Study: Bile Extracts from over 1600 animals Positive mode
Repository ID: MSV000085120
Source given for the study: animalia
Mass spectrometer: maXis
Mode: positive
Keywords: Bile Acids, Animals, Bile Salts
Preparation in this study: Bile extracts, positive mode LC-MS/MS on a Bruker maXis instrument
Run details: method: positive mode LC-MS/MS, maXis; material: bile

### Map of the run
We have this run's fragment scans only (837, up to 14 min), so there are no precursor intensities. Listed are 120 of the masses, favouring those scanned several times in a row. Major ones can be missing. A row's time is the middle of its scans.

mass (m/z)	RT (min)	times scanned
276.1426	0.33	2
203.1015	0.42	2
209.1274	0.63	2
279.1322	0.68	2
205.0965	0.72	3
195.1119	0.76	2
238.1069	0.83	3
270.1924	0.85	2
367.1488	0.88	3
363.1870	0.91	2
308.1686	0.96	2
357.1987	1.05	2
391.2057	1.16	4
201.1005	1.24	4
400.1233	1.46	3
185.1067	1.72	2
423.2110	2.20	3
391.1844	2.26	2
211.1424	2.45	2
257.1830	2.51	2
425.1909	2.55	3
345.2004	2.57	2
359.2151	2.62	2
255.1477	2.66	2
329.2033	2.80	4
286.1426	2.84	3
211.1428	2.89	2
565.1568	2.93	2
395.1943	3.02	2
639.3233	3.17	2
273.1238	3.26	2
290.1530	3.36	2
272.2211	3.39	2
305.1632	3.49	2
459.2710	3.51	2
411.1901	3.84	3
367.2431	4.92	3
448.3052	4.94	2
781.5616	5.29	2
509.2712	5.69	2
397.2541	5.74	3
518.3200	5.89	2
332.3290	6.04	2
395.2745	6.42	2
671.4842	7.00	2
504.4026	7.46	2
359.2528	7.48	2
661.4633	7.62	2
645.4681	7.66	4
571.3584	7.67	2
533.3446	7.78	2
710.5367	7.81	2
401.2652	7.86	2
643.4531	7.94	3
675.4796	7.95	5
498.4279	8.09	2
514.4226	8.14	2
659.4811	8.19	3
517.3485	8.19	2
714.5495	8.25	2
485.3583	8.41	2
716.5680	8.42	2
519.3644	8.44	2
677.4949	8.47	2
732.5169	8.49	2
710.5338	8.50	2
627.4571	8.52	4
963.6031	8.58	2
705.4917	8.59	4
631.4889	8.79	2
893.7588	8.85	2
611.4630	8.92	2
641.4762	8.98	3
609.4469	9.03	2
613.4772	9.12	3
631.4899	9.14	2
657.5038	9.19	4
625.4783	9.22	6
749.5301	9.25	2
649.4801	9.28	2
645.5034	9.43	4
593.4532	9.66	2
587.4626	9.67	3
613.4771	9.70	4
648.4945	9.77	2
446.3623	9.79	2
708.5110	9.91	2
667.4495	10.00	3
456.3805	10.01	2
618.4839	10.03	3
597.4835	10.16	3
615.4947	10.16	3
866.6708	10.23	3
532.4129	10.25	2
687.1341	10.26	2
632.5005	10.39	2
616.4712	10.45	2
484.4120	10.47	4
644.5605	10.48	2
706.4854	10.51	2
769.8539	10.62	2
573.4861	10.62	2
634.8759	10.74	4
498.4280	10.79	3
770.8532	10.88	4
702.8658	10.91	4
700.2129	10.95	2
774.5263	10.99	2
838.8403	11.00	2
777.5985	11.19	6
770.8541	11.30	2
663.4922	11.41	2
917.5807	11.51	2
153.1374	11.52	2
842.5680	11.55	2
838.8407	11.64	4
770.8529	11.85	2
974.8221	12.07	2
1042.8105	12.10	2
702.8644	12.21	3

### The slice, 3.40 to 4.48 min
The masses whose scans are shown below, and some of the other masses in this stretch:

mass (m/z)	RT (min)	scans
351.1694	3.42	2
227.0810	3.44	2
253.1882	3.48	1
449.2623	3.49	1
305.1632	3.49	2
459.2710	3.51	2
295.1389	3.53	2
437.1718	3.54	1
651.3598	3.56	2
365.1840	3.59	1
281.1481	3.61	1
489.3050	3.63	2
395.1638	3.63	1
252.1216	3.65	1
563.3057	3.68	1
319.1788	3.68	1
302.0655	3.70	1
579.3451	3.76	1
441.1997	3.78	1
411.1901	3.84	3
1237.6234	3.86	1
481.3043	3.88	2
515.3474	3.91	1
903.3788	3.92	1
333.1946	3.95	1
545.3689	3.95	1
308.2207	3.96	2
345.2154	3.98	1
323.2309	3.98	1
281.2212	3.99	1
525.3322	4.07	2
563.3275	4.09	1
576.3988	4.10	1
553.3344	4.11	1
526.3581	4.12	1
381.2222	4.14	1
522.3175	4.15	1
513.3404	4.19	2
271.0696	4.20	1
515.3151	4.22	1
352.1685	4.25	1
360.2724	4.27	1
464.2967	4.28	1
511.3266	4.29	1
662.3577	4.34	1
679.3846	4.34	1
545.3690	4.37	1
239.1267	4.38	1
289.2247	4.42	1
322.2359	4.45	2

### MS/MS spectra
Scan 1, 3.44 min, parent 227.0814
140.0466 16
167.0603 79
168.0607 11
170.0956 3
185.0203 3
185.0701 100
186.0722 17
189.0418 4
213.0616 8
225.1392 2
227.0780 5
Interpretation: Ion C13H11N2O2+, likely [M+H]+ of C13H10N2O2; structure open. A better scan would help confirm this. (p = 0.90).
Possible structures for C13H10N2O2 [M+H]+ (probability): methyl 9H-pyrido[3,4-b]indole-3-carboxylate, COC(=O)c1cc2c(cn1)[nH]c1ccccc12 (36%); COC(=O)c1nccc2c1[nH]c1ccccc12 (10%); other (54%)
Peak assignments: 167.0603: C11H7N2+ (loss of C2H4O2); 185.0701: C11H9N2O+ (loss of C2H2O); 227.0780: precursor

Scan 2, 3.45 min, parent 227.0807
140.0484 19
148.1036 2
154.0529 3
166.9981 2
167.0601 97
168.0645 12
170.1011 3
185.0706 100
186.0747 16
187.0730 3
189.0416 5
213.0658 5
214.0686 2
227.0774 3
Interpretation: Likely methyl 9H-pyrido[3,4-b]indole-3-carboxylate, COC(=O)c1cc2c(cn1)[nH]c1ccccc12 (C13H10N2O2, [M+H]+). (p = 0.73).
Possible structures for C13H10N2O2 [M+H]+ (probability): methyl 9H-pyrido[3,4-b]indole-3-carboxylate, COC(=O)c1cc2c(cn1)[nH]c1ccccc12 (73%); COC(=O)c1nccc2c1[nH]c1ccccc12 (8%); other (19%)
Peak assignments: 140.0484: C10H6N+ (loss of C3H5NO2); 167.0601: C11H7N2+ (loss of C2H4O2); 185.0706: C11H9N2O+ (loss of C2H2O); 213.0658: C12H9N2O2+ (loss of CH2); 227.0774: precursor

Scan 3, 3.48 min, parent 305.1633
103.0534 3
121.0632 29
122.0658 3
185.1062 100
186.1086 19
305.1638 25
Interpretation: Formula candidates: C20H21N2O+, score 0.70. Top candidate: [M+H]+ of C20H20N2O. If C20H21N2O+: fragments: 185.1062 C12H13N2+, 121.0632 C8H9O+.

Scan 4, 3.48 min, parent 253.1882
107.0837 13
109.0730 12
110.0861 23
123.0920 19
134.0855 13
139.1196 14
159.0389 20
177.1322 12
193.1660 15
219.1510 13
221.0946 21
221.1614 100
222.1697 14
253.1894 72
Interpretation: Neutral losses: CH4O to 221.1614, C2H4O2 to 193.1660.

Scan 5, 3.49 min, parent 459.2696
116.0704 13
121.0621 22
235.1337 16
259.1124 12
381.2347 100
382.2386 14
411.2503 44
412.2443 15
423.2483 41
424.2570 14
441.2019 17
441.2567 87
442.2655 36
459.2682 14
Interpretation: Formula candidates: C22H39N2O8+, score 0.43. Neutral losses: H2O to 441.2567, 2 H2O to 423.2483. Small ions: 116.0704 C5H10NO2+.

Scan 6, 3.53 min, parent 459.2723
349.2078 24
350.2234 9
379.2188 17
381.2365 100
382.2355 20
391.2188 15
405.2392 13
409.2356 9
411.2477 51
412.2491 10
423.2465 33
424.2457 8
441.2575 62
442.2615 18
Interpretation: Neutral losses: H2O to 441.2575, 3 H2O to 405.2392.

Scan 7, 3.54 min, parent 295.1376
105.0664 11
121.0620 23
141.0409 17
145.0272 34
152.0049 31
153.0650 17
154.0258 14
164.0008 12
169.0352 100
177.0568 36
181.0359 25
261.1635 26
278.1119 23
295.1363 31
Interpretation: Formula candidates: C13H19N4O4+, score 0.47. Neutral losses: NH3 to 278.1119.

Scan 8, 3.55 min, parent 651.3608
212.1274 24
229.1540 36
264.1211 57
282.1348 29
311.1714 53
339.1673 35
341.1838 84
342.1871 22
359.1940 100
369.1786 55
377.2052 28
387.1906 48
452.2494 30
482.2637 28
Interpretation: Ion C32H51N4O10+, likely [M+H]+ of C32H50N4O10; structure open. (p = 0.93). Class: Carboxylic acids and derivatives.
Possible structures for C32H50N4O10 [M+H]+ (probability): CC(C)CC(NC(=O)C(Cc1ccccc1)NCC(=O)C(O)C(O)C(O)CO)C(=O)NC(CC(C)C)C(=O)N1CCCC1C(=O)O (in silico) (18%); other (82%)
Peak assignments: 212.1274: C11H18NO3+; 229.1540: C11H21N2O3+; 264.1211: C14H18NO4+; 341.1838: C20H25N2O3+; 359.1940: C20H27N2O4+; 369.1786: C21H25N2O4+; 377.2052: C20H29N2O5+; 387.1906: C21H27N2O5+

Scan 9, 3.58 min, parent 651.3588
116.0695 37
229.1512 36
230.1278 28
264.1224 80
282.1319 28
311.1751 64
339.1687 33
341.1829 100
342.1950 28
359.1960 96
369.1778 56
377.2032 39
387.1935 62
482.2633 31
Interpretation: Ion C32H51N4O10+, likely [M+H]+ of C32H50N4O10; structure open. A better scan would help confirm this. (p = 0.88).
Possible structures for C32H50N4O10 [M+H]+ (probability): CC(C)CC(NC(=O)C(Cc1ccccc1)NCC(=O)C(O)C(O)C(O)CO)C(=O)NC(CC(C)C)C(=O)N1CCCC1C(=O)O (in silico) (14%); other (86%)
Peak assignments: 116.0695: C5H10NO2+; 229.1512: C11H21N2O3+; 230.1278: C13H16N3O+; 264.1224: C14H18NO4+; 282.1319: C14H20NO5+; 342.1950: C23H24N3+; 359.1960: C20H27N2O4+; 387.1935: C14H31N2O10+

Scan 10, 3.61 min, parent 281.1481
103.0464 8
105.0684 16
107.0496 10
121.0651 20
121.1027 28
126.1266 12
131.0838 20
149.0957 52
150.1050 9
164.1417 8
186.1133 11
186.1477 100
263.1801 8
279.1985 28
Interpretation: Tentative composition C14H21N2O4+. A better scan would help confirm this.

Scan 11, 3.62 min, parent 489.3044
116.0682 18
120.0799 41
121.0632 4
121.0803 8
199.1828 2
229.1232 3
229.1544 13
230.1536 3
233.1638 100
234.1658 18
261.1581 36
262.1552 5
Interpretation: The ion is C26H41N4O5+. (p = 1.00). Class: Polypeptides.
Peak assignments: 120.0799: C8H10N+; 229.1544: C11H21N2O3+; 233.1638: C14H21N2O+; 261.1581: C15H21N2O2+

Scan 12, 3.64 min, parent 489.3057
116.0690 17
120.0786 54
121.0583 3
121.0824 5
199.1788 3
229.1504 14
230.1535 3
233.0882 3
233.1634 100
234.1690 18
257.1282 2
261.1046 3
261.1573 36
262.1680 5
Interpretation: The ion is C26H41N4O5+. (p = 1.00). Class: Polypeptides.
Peak assignments: 116.0690: C5H10NO2+; 120.0786: C8H10N+; 233.1634: C14H21N2O+; 261.1573: C15H21N2O2+

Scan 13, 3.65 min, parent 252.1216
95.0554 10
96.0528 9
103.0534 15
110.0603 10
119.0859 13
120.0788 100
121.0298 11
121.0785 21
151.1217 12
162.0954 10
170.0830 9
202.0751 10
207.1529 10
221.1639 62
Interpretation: Tentative composition C13H18NO4+. (p = 0.55).
Peak assignments: 103.0534: C8H7+; 110.0603: C6H8NO+; 119.0859: C9H11+; 120.0788: C8H10N+

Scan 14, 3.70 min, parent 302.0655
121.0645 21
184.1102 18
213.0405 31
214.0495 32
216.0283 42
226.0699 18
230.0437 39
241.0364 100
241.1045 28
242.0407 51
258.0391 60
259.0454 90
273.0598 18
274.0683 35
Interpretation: Tentative composition C15H12NO6+. (p = 0.80).
Possible structures for C15H11NO6 [M+H]+ (probability): COc1c(O)cc2oc3cc(C)ncc3c(=O)c2c1C(=O)O (10%); other (90%)
Peak assignments: 214.0495: C12H8NO3+ (loss of C3H4O3); 216.0283: C11H6NO4+ (loss of C4H6O2); 230.0437: C12H8NO4+ (loss of C3H4O2); 258.0391: C13H8NO5+ (loss of C2H4O); 274.0683: C14H12NO5+ (loss of CO)

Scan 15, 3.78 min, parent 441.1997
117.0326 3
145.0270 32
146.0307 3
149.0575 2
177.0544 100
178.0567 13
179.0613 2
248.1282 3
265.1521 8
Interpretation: Tentative: Diferuloyl putrescine (C24H28N2O6, [M+H]+), COc1cc(C=CC(=O)NCCCCNC(=O)C=Cc2ccc(O)c(OC)c2)ccc1O, or a close isomer. Compound class: Benzenoids > Phenols.
Peak assignments: 117.0326: C8H5O+; 145.0270: C9H5O2+; 149.0575: C9H9O2+; 177.0544: C10H9O3+; 248.1282: C14H18NO3+; 265.1521: C14H21N2O3+

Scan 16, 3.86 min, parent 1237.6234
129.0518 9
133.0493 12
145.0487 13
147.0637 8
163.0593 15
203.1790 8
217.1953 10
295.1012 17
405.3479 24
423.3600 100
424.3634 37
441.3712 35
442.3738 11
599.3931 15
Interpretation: Ion C59H97O27+, likely [M+H]+ of C59H96O27; structure open. (p = 0.96).
Possible structures for C59H96O27 [M+H]+ (probability): CC1OC(OC2C(OC3C(C(=O)O)OC(OC4CCC5(C)C(CCC6(C)C5CCC57OCC8(CCC(C)(C)CC85)C(O)CC67C)C4(C)C)C(OC4OC(CO)C(OC5OC(CO)C(O)C5O)C(O)C4O)C3O)OC(CO)C(O)C2O)C(O)C(O)C1O (7%); CC1OC(OC2C(OC3C(O)C(C(=O)O)OC(OC4CCC5(C)C(CCC6(C)C5CCC57OCC8(CCC(C)(C)CC85)C(O)CC67C)C4(C)C)C3OC3OC(CO)C(OC4OCC(O)C(O)C4O)C(O)C3O)OC(CO)C(O)C2O)C(O)C(O)C1O (6%); CC1OC(OC2C(OC3C(OC4CCC5(C)C(CCC6(C)C5CC=C5C7CC(C)(C)CC(OC8OCC(O)C(O)C8OC8OC(CO)C(O)C(O)C8O)C7(C)CCC56C)C4(C)CO)OC(C(=O)O)C(O)C3O)OC(CO)C(O)C2O)C(O)C(O)C1O (4%); other (83%)
Peak assignments: 133.0493: C5H9O4+; 145.0487: C6H9O4+; 147.0637: C6H11O4+; 163.0593: C6H11O5+; 203.1790: C15H23+; 217.1953: C16H25+; 295.1012: C11H19O9+; 405.3479: C30H45+; 423.3600: C30H47O+; 441.3712: C30H49O2+

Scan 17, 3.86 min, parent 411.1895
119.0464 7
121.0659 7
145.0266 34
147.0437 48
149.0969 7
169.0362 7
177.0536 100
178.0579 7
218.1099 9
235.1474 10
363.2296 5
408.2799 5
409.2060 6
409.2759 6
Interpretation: Likely COc1cc(C=CC(=O)NCCCCNC(=O)C=Cc2ccc(O)cc2)ccc1O (C23H26N2O5, [M+H]+). (p = 0.74).
Possible structures for C23H26N2O5 [M+H]+ (probability): COc1cc(C=CC(=O)NCCCCNC(=O)C=Cc2ccc(O)cc2)ccc1O (74%); other (26%)
Peak assignments: 145.0266: C9H5O2+; 147.0437: C9H7O2+ coumaroyl acylium; 177.0536: C10H9O3+ feruloyl acylium; 235.1474: C18H19+

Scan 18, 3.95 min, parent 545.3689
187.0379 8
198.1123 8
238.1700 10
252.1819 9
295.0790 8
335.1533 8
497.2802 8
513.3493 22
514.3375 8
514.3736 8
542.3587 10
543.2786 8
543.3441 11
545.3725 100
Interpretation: Unknown.

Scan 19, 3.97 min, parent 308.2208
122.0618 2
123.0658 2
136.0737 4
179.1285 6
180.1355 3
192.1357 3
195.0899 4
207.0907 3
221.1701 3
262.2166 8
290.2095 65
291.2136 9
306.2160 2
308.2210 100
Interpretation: Ion C18H30NO3+, likely [M+H]+ of C18H29NO3; structure open. (p = 0.95).
Peak assignments: 136.0737: C8H10NO+; 180.1355: C11H18NO+; 192.1357: C12H18NO+; 262.2166: C17H28NO+ (loss of CH2O2); 290.2095: C18H28NO2+ (loss of H2O); 308.2210: precursor

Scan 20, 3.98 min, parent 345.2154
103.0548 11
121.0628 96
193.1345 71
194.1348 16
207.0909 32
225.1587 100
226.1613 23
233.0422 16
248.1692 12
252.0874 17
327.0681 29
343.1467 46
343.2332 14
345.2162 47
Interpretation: Tentative composition C20H29N2O3+.

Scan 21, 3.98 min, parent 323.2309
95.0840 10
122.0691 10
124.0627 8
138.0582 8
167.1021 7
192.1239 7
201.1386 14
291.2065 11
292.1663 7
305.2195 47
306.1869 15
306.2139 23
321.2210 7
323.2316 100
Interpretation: Tentative composition C18H31N2O3+. A better scan would help confirm this.

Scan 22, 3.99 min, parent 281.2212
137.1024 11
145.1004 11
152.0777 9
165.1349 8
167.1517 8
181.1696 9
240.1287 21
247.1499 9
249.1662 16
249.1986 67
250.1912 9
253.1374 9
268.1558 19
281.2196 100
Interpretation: Small ions: 145.1004 C11H13+.

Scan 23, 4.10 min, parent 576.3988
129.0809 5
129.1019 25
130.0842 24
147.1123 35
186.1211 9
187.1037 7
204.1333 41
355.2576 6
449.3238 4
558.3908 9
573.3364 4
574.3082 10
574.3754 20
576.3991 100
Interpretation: Tentative composition C32H54N3O6+. (p = 0.80).
Peak assignments: 129.1019: C6H13N2O+; 130.0842: C6H12NO2+; 147.1123: C6H15N2O2+; 186.1211: C8H16N3O2+; 204.1333: C8H18N3O3+; 449.3238: C27H45O5+; 558.3908: C32H52N3O5+ (loss of H2O); 576.3991: precursor

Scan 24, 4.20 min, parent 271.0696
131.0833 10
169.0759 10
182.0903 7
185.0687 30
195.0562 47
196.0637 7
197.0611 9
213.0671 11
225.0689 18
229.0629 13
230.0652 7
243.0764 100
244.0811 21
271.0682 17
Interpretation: Tentative composition C14H11N2O4+. (p = 0.50).
Possible structures for C14H10N2O4 [M+H]+ (probability): 1,5-diamino-4,8-dihydroxyanthracene-9,10-dione, Nc1ccc(O)c2c1C(=O)c1c(O)ccc(N)c1C2=O (19%); 1,8-diamino-4,5-dihydroxyanthracene-9,10-dione, Nc1ccc(O)c2c1C(=O)c1c(N)ccc(O)c1C2=O (7%); other (74%)
Peak assignments: 169.0759: C11H9N2+; 185.0687: C11H9N2O+ (loss of C3H2O3); 243.0764: C13H11N2O3+ (loss of CO); 271.0682: precursor

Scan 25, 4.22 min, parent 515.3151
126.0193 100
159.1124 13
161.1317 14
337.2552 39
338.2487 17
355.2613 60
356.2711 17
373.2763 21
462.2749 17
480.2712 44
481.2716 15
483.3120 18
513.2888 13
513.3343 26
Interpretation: Ion C26H47N2O6S+, likely [M+NH4]+ of C26H43NO6S; structure open. (p = 0.76).
Peak assignments: 126.0193: C5H4NO3+; 159.1124: C7H15N2O2+; 161.1317: C12H17+; 373.2763: C21H41O3S+; 480.2712: C26H42NO5S+ (loss of H2O + NH3)

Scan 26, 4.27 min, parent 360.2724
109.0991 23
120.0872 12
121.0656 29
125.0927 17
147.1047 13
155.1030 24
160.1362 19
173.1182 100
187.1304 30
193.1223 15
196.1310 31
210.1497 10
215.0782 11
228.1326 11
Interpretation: Tentative composition C19H38NO5+. (p = 0.53).
Peak assignments: 109.0991: C8H13+; 121.0656: C8H9O+; 187.1304: C10H19O3+; 193.1223: C12H17O2+; 196.1310: C11H18NO2+

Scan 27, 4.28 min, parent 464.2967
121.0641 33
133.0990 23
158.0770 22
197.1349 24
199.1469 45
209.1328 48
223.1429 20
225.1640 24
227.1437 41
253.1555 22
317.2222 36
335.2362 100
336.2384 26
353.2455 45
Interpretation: Ion C26H42NO6+, likely [M+H]+ of C26H41NO6; structure open. (p = 0.88). Class: Steroids and steroid derivatives.
Possible structures for C26H41NO6 [M+H]+ (probability): 7-oxo-glycodeoxycholate, CC(CCC(=O)NCC(=O)O)C1CCC2C3C(=O)CC4CC(O)CCC4(C)C3CC(O)C12C (49%); other (51%)
Peak assignments: 121.0641: C8H9O+; 133.0990: C10H13+; 199.1469: C15H19+; 209.1328: C16H17+; 225.1640: C17H21+; 227.1437: C16H19O+; 253.1555: C18H21O+; 317.2222: C24H29+; 335.2362: C24H31O+; 353.2455: C24H33O2+

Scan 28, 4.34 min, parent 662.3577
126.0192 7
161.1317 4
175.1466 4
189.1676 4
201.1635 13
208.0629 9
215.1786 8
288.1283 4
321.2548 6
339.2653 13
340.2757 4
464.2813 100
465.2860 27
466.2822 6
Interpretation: Ion C32H56NO11S+, likely [M+H]+ of C32H55NO11S; structure open. (p = 0.95). Class: Steroids and steroid derivatives.
Possible structures for C32H55NO11S [M+H]+ (probability): CC(CCC(=O)NCCS(=O)(=O)O)C1CCC2C3C(O)CC4CC(OC5OC(CO)C(O)C(O)C5O)CCC4(C)C3CCC12C (in silico) (18%); CC(CCC(=O)NCCS(=O)(=O)O)C1CCC2C3C(OC4OC(CO)C(O)C(O)C4O)CC4CC(O)CCC4(C)C3CCC12C (in silico) (3%); CC(CCC(=O)NCCS(=O)(=O)O)C1CCC2C3CCC4CC(OC5OC(CO)C(O)C(O)C5O)CCC4(C)C3CC(O)C12C (in silico) (3%); other (76%)
Peak assignments: 126.0192: C5H4NO3+; 175.1466: C13H19+; 201.1635: C15H21+; 208.0629: C7H14NO4S+; 215.1786: C16H23+; 321.2548: C24H33+; 339.2653: C24H35O+; 466.2822: C22H44NO7S+

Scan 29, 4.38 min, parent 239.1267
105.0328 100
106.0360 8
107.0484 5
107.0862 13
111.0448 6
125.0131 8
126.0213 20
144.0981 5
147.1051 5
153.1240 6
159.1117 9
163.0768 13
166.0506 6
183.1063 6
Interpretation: Tentative composition C13H19O4+. (p = 0.55).
Peak assignments: 105.0328: C7H5O+; 107.0484: C7H7O+; 107.0862: C8H11+; 111.0448: C6H7O2+

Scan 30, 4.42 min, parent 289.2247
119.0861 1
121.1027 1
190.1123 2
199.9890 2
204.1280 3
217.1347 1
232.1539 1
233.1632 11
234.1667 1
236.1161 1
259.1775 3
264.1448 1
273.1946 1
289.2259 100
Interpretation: Neutral losses: C4H8 to 233.1632.

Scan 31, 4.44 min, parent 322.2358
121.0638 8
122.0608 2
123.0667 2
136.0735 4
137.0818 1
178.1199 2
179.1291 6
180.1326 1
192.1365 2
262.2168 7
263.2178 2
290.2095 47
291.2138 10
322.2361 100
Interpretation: [M+H]+ of C19H31NO3; a weak lead is methyl 12-(5-hydroxy-6-methyl-2-pyridinyl)dodecanoate, COC(=O)CCCCCCCCCCCc1ccc(O)c(C)n1 or something close to it. (p = 0.50).
Possible structures for C19H31NO3 [M+H]+ (probability): methyl 12-(5-hydroxy-6-methyl-2-pyridinyl)dodecanoate, COC(=O)CCCCCCCCCCCc1ccc(O)c(C)n1 (27%); other (73%)
Peak assignments: 121.0638: C8H9O+; 122.0608: C7H8NO+; 136.0735: C8H10NO+; 192.1365: C12H18NO+; 262.2168: C17H28NO+ (loss of C2H4O2); 290.2095: C18H28NO2+ (loss of CH4O); 322.2361: precursor

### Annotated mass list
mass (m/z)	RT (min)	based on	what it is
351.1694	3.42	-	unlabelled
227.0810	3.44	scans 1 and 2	likely methyl 9H-pyrido[3,4-b]indole-3-carboxylate, C13H10N2O2 [M+H]+
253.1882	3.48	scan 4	unlabelled
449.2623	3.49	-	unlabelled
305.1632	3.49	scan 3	unlabelled
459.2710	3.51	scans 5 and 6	unlabelled
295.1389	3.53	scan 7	unlabelled
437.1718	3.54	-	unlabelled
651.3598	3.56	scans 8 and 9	probably C32H50N4O10 [M+H]+
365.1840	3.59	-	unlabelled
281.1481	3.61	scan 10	tentatively C14H21N2O4+
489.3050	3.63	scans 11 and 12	C26H41N4O5+
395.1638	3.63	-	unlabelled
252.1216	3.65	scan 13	tentatively C13H18NO4+
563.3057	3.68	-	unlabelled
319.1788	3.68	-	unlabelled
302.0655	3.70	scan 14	tentatively C15H12NO6+
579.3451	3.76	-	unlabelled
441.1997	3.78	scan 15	tentatively Diferuloyl putrescine or an isomer, C24H28N2O6 [M+H]+
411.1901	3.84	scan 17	likely COc1cc(C=CC(=O)NCCCCNC(=O)C=Cc2ccc(O)cc2)ccc1O, C23H26N2O5 [M+H]+
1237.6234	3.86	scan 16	probably C59H96O27 [M+H]+
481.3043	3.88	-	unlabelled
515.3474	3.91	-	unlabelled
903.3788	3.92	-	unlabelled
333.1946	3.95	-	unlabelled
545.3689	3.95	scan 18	unlabelled
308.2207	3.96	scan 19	probably C18H29NO3 [M+H]+
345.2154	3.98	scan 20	tentatively C20H29N2O3+
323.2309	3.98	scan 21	tentatively C18H31N2O3+
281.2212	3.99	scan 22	unlabelled
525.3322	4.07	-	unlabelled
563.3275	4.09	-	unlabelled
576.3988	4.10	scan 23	tentatively C32H54N3O6+
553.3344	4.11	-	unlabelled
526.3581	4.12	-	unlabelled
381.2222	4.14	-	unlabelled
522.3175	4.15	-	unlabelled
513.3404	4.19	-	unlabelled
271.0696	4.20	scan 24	tentatively C14H11N2O4+
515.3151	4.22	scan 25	probably C26H43NO6S [M+NH4]+
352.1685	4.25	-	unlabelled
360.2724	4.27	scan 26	tentatively C19H38NO5+
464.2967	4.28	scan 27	probably C26H41NO6 [M+H]+
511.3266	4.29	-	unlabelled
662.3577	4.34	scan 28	probably C32H55NO11S [M+H]+
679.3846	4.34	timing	probably [M+NH4]+ of the molecule that gives 662.3577 (C32H55NO11S)
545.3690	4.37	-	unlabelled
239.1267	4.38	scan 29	tentatively C13H19O4+
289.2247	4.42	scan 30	unlabelled
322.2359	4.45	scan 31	tentatively methyl 12-(5-hydroxy-6-methyl-2-pyridinyl)dodecanoate or an isomer, C19H31NO3 [M+H]+

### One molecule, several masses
- At 4.34 min, 2 masses probably come from one molecule, C32H55NO11S: 662.3577 [M+H]+ and 679.3846 [M+NH4]+.